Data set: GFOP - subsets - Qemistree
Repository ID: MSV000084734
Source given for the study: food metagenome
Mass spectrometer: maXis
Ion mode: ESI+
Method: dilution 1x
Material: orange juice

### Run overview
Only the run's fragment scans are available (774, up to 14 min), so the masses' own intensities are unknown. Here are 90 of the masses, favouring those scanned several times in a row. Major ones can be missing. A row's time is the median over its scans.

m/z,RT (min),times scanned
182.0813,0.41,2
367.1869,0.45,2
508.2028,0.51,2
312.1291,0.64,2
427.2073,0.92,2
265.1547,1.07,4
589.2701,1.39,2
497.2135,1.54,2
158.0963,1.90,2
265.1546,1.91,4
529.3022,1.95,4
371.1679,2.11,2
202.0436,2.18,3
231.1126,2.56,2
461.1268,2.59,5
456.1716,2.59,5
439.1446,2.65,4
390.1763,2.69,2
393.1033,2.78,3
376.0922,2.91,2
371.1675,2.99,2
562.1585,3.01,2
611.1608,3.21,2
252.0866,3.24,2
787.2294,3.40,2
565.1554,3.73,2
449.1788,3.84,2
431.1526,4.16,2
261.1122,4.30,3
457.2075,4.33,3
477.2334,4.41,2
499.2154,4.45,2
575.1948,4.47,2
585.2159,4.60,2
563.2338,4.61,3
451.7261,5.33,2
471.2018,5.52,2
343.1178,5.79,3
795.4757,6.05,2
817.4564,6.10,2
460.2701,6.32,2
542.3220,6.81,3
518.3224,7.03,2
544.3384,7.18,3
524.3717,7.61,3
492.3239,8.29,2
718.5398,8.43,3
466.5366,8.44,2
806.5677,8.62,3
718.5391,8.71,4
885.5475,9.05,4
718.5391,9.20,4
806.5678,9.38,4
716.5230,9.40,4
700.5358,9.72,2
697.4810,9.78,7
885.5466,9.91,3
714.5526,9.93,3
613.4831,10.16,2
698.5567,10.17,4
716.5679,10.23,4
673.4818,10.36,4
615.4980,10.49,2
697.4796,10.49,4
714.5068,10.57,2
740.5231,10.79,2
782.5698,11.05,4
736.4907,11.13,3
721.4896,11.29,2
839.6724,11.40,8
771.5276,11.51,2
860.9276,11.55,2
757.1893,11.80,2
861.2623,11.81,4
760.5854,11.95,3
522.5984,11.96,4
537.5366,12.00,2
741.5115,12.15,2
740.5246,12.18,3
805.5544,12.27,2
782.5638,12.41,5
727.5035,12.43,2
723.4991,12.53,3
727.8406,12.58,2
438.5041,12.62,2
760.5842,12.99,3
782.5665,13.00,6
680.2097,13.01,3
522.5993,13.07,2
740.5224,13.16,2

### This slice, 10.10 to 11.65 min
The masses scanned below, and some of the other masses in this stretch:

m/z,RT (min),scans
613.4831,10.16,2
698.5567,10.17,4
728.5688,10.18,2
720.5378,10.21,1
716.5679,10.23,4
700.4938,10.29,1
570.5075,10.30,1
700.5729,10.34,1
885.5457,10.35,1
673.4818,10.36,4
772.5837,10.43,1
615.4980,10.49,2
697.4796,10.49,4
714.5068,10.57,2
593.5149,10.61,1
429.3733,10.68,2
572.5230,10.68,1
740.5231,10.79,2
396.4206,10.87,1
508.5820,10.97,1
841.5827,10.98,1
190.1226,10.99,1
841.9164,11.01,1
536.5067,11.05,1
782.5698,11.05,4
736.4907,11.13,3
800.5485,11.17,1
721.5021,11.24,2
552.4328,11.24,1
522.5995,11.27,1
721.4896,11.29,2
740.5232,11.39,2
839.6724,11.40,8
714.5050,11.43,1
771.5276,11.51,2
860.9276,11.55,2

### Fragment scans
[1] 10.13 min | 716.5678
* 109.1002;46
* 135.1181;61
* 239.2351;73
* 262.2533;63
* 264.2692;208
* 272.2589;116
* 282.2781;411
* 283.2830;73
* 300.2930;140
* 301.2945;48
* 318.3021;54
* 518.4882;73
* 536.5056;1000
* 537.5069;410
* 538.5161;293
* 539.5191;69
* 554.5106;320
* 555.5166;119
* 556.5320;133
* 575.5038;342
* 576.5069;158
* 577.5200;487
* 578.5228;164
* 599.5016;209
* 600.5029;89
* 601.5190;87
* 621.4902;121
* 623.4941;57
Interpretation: C40H78NO9+; most likely C40H77NO9 as [M+H]+. No structure assigned. This scan alone may not settle the call.
Peak assignments: m/z 109.1002 C8H13+ | m/z 262.2533 C18H32N+ | m/z 264.2692 C18H34N+ | m/z 272.2589 C16H34NO2+ | m/z 282.2781 C18H36NO+ | m/z 536.5056 C34H66NO3+ (C6H12O6 lost) | m/z 556.5320 C34H70NO4+ (C6H8O5 lost) | m/z 575.5038 C37H67O4+ | m/z 577.5200 C37H69O4+ (C3H9NO5 lost) | m/z 599.5016 C39H67O4+ | m/z 601.5190 C39H69O4+

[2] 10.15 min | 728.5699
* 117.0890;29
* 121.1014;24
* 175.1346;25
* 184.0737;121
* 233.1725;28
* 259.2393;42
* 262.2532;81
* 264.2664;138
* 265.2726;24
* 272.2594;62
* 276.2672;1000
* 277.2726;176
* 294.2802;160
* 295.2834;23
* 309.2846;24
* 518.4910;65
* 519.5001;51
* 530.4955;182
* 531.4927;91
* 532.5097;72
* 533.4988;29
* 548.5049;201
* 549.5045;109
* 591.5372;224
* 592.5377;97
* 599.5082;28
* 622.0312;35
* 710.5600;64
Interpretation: Ion formula probably C41H78NO9+. This scan alone may not settle the call.

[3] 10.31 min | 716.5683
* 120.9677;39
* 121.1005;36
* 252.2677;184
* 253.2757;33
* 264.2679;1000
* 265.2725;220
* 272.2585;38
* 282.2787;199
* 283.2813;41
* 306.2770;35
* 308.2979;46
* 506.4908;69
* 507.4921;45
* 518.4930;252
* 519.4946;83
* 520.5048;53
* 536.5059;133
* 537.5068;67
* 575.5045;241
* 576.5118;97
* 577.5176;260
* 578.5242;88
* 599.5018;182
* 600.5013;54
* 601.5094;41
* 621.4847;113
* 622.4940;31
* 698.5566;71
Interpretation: Tentatively the lipid HexCer 34:1;O3 (C40H77NO9, [M+H]+).
Peak assignments: m/z 252.2677 C17H34N+ | m/z 264.2679 C18H34N+ | m/z 282.2787 C18H36NO+ | m/z 507.4921 C37H63+ | m/z 518.4930 C34H64NO2+ (C6H14O7 lost) | m/z 536.5059 C34H66NO3+ (C6H12O6 lost) | m/z 575.5045 C37H67O4+ | m/z 577.5176 C37H69O4+ (C3H9NO5 lost) | m/z 599.5018 C39H67O4+ | m/z 600.5013 C38H66NO4+ | m/z 698.5566 C40H76NO8+ (H2O lost)

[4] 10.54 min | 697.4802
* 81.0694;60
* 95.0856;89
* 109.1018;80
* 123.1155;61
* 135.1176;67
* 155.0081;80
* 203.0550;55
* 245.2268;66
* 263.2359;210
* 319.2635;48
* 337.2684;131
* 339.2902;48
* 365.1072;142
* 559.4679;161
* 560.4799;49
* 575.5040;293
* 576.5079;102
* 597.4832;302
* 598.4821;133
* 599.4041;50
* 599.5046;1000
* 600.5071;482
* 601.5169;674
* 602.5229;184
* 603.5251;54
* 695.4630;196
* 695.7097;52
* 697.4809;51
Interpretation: Tentatively the lipid PA 36:4 (C39H69O8P, [M+H]+).
Peak assignments: m/z 81.0694 C6H9+ | m/z 95.0856 C7H11+ | m/z 109.1018 C8H13+ | m/z 135.1176 C10H15+ | m/z 245.2268 C18H29+ | m/z 263.2359 C18H31O+ | m/z 319.2635 C21H35O2+ | m/z 339.2902 C21H39O3+ | m/z 575.5040 C37H67O4+ (C2H3O4P lost) | m/z 599.5046 C39H67O4+ (H3PO4 lost) | m/z 601.5169 C39H69O4+ (HO4P lost) | m/z 697.4809 C39H70O8P+ precursor

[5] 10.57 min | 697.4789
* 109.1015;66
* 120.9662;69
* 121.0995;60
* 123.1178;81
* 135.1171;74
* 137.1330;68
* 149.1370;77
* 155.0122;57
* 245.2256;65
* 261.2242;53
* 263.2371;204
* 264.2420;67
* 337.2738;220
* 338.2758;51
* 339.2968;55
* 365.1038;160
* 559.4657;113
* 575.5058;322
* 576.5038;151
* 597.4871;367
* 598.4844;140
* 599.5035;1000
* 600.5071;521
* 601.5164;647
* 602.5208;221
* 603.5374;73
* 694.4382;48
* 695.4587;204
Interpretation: Tentatively the lipid PA 36:4 (C39H69O8P, [M+H]+).
Peak assignments: m/z 109.1015 C8H13+ | m/z 123.1178 C9H15+ | m/z 135.1171 C10H15+ | m/z 137.1330 C10H17+ | m/z 245.2256 C18H29+ | m/z 263.2371 C18H31O+ | m/z 337.2738 C21H37O3+ | m/z 575.5058 C37H67O4+ (C2H3O4P lost) | m/z 597.4871 C39H65O4+ | m/z 599.5035 C39H67O4+ (H3PO4 lost)

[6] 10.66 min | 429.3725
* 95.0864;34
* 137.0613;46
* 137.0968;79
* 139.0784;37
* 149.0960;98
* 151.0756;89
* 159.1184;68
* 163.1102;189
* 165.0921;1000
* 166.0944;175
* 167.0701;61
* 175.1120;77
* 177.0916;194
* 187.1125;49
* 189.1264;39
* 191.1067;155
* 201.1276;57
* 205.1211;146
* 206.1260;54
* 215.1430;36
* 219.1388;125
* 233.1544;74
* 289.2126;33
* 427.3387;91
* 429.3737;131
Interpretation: Composition C29H49O2+; not identified further. This scan alone may not settle the call.

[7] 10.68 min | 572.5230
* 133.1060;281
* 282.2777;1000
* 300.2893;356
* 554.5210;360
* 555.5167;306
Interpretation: Ion formula probably C34H70NO5+. This scan alone may not settle the call.

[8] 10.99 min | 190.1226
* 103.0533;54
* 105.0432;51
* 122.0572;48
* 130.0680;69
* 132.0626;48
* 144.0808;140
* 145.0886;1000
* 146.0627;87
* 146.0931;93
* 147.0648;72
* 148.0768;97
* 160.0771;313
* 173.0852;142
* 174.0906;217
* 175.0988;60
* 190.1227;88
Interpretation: Ion formula probably C12H16NO+. The call may need more than this one scan.
Possible structures for C12H15NO [M+H]+ (probability): 23% 2,2,4-trimethyl-1H-quinolin-6-ol, CC1=CC(C)(C)Nc2ccc(O)cc21 | 5% 2,2,4-trimethyl-1H-quinolin-7-ol, CC1=CC(C)(C)Nc2cc(O)ccc21 | 72% other
Peak assignments: m/z 103.0533 C8H7+ (C4H9NO lost) | m/z 144.0808 C10H10N+ (C2H6O lost) | m/z 145.0886 C10H11N+• | m/z 174.0906 C11H12NO+ (CH4 lost) | m/z 190.1227 C12H16NO+ precursor

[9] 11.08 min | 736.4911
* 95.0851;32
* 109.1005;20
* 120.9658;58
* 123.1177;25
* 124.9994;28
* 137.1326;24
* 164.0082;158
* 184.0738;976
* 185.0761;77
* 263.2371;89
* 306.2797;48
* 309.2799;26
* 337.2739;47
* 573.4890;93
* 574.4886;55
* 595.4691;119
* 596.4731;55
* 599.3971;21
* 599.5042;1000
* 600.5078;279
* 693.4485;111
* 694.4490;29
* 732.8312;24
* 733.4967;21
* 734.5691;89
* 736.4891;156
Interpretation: Ion formula probably C41H71NO8P+.
Peak assignments: m/z 184.0738 C5H15NO4P+ | m/z 263.2371 C18H31O+ | m/z 306.2797 C20H36NO+ | m/z 337.2739 C21H37O3+ | m/z 573.4890 C37H65O4+ (C4H6NO4P lost) | m/z 599.5042 C39H67O4+ (C2H4NO4P lost) | m/z 693.4485 C39H66O8P+ (C2H5N lost) | m/z 736.4891 C41H71NO8P+ precursor

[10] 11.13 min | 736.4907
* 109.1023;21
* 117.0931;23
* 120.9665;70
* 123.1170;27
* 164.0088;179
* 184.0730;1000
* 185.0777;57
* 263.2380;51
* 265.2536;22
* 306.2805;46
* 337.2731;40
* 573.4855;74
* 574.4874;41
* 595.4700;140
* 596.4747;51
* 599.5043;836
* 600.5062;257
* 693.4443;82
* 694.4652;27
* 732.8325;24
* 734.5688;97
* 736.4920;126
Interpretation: Ion formula probably C41H71NO8P+.
Peak assignments: m/z 184.0730 C5H15NO4P+ | m/z 263.2380 C18H31O+ | m/z 306.2805 C20H36NO+ | m/z 573.4855 C37H65O4+ (C4H6NO4P lost) | m/z 599.5043 C39H67O4+ (C2H4NO4P lost) | m/z 736.4920 C41H71NO8P+ precursor

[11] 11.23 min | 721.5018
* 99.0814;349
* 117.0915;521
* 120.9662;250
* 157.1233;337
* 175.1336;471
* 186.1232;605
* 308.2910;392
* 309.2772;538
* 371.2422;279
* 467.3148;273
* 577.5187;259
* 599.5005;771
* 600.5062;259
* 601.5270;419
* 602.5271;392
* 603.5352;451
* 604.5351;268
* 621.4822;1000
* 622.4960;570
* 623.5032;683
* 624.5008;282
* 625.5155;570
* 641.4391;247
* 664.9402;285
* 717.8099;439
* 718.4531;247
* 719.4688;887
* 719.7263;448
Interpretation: Low-mass fragments fit 117.0915 C6H13O2+.

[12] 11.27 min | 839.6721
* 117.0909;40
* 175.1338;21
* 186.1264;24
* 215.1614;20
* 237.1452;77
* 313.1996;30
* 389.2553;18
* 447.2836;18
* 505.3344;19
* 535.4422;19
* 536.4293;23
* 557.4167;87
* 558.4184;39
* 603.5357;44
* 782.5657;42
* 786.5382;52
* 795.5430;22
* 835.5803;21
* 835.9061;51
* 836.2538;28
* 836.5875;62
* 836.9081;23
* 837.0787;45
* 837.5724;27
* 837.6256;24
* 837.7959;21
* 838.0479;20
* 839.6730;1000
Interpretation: Low-mass fragments fit 117.0909 C6H13O2+.

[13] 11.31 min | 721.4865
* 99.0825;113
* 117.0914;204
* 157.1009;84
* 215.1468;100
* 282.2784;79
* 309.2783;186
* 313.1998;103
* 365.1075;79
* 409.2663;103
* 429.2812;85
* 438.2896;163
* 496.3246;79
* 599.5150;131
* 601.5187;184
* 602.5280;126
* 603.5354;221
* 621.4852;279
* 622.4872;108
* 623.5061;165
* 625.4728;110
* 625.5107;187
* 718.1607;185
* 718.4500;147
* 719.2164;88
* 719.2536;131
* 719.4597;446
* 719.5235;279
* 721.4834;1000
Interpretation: Low-mass fragments fit 157.1009 C12H13+, 117.0914 C6H13O2+.

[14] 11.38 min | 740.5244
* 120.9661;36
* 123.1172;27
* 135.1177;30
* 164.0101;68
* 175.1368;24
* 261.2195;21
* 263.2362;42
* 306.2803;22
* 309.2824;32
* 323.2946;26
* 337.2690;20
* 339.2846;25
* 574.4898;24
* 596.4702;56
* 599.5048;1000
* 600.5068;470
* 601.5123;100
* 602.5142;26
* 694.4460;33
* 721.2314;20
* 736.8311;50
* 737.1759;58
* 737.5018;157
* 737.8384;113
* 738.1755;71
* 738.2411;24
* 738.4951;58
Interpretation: Level 3: PE 36:4 | C41H74NO8P | [M+H]+. Sum composition; the individual chains are not resolved.
Peak assignments: m/z 164.0101 C4H7NO4P+ | m/z 263.2362 C18H31O+ | m/z 599.5048 C39H67O4+ (C2H8NO4P lost)

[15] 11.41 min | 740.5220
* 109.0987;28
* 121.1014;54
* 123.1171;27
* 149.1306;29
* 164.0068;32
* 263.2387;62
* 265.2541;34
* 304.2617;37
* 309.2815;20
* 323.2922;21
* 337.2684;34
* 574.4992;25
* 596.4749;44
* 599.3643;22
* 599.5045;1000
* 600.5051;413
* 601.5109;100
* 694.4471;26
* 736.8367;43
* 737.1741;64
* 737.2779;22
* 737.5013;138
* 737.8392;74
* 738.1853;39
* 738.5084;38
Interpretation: PE 36:4, C41H74NO8P, [M+H]+; phosphatidylethanolamine by its class-specific fragments.
Peak assignments: m/z 121.1014 C9H13+ | m/z 599.5045 C39H67O4+ (C2H8NO4P lost)

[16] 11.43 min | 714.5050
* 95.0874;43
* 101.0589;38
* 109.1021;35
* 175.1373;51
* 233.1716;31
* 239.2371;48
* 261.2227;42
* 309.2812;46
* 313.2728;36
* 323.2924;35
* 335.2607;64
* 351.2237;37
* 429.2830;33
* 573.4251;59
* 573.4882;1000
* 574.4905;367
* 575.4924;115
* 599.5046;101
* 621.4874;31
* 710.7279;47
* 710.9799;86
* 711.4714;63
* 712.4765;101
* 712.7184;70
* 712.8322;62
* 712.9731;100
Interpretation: Ion formula probably C37H74NNaO8P+. This ion alone may not settle the call.
Peak assignments: m/z 239.2371 C16H31O+ | m/z 573.4251 C30H63NaO6P+ (C7H11NO2 lost)

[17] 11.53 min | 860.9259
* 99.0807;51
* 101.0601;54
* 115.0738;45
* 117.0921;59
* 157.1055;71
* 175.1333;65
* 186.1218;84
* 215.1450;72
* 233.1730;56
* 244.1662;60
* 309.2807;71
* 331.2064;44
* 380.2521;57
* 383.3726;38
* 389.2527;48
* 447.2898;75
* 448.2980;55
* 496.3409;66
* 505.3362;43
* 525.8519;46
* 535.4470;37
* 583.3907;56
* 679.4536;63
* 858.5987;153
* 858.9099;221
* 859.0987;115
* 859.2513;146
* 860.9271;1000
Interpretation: Low-mass fragments fit 101.0601 C5H9O2+, 99.0807 C6H11O+.

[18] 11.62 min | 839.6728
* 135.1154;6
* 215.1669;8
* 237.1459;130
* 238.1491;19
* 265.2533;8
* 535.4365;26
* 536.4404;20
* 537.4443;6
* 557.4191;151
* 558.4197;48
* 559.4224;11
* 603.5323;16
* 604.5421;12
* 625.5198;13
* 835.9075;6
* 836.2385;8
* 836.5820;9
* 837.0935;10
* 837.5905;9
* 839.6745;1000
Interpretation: Ion formula probably C48H91N2O9+. This ion alone may not settle the call.

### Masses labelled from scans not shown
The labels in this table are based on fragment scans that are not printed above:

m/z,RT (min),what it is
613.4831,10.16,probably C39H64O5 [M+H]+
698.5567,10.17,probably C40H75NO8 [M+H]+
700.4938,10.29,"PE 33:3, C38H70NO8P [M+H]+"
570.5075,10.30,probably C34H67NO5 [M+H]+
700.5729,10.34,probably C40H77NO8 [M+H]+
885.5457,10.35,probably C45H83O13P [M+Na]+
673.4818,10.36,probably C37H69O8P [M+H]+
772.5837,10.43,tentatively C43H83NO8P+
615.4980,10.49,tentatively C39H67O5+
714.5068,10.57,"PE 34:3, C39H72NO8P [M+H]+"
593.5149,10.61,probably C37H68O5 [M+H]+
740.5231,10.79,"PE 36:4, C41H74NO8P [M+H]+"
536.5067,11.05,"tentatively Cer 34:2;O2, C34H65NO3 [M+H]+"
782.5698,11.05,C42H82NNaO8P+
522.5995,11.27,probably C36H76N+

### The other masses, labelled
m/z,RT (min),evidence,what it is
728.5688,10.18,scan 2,tentatively C41H78NO9+
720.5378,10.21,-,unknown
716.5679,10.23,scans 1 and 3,"tentatively HexCer 34:1;O3, C40H77NO9 [M+H]+"
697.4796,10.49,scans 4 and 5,"tentatively PA 36:4, C39H69O8P [M+H]+"
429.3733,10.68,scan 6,probably C29H49O2+
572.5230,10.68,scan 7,tentatively C34H70NO5+
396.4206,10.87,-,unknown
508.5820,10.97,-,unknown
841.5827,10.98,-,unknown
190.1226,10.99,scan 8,tentatively C12H16NO+
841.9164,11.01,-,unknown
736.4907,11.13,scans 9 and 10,tentatively C41H71NO8P+
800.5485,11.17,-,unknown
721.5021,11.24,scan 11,unknown
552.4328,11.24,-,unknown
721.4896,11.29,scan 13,unknown
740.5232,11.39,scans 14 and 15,"PE 36:4, C41H74NO8P [M+H]+"
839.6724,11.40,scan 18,tentatively C48H91N2O9+
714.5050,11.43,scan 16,tentatively C37H74NNaO8P+
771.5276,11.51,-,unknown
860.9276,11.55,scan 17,unknown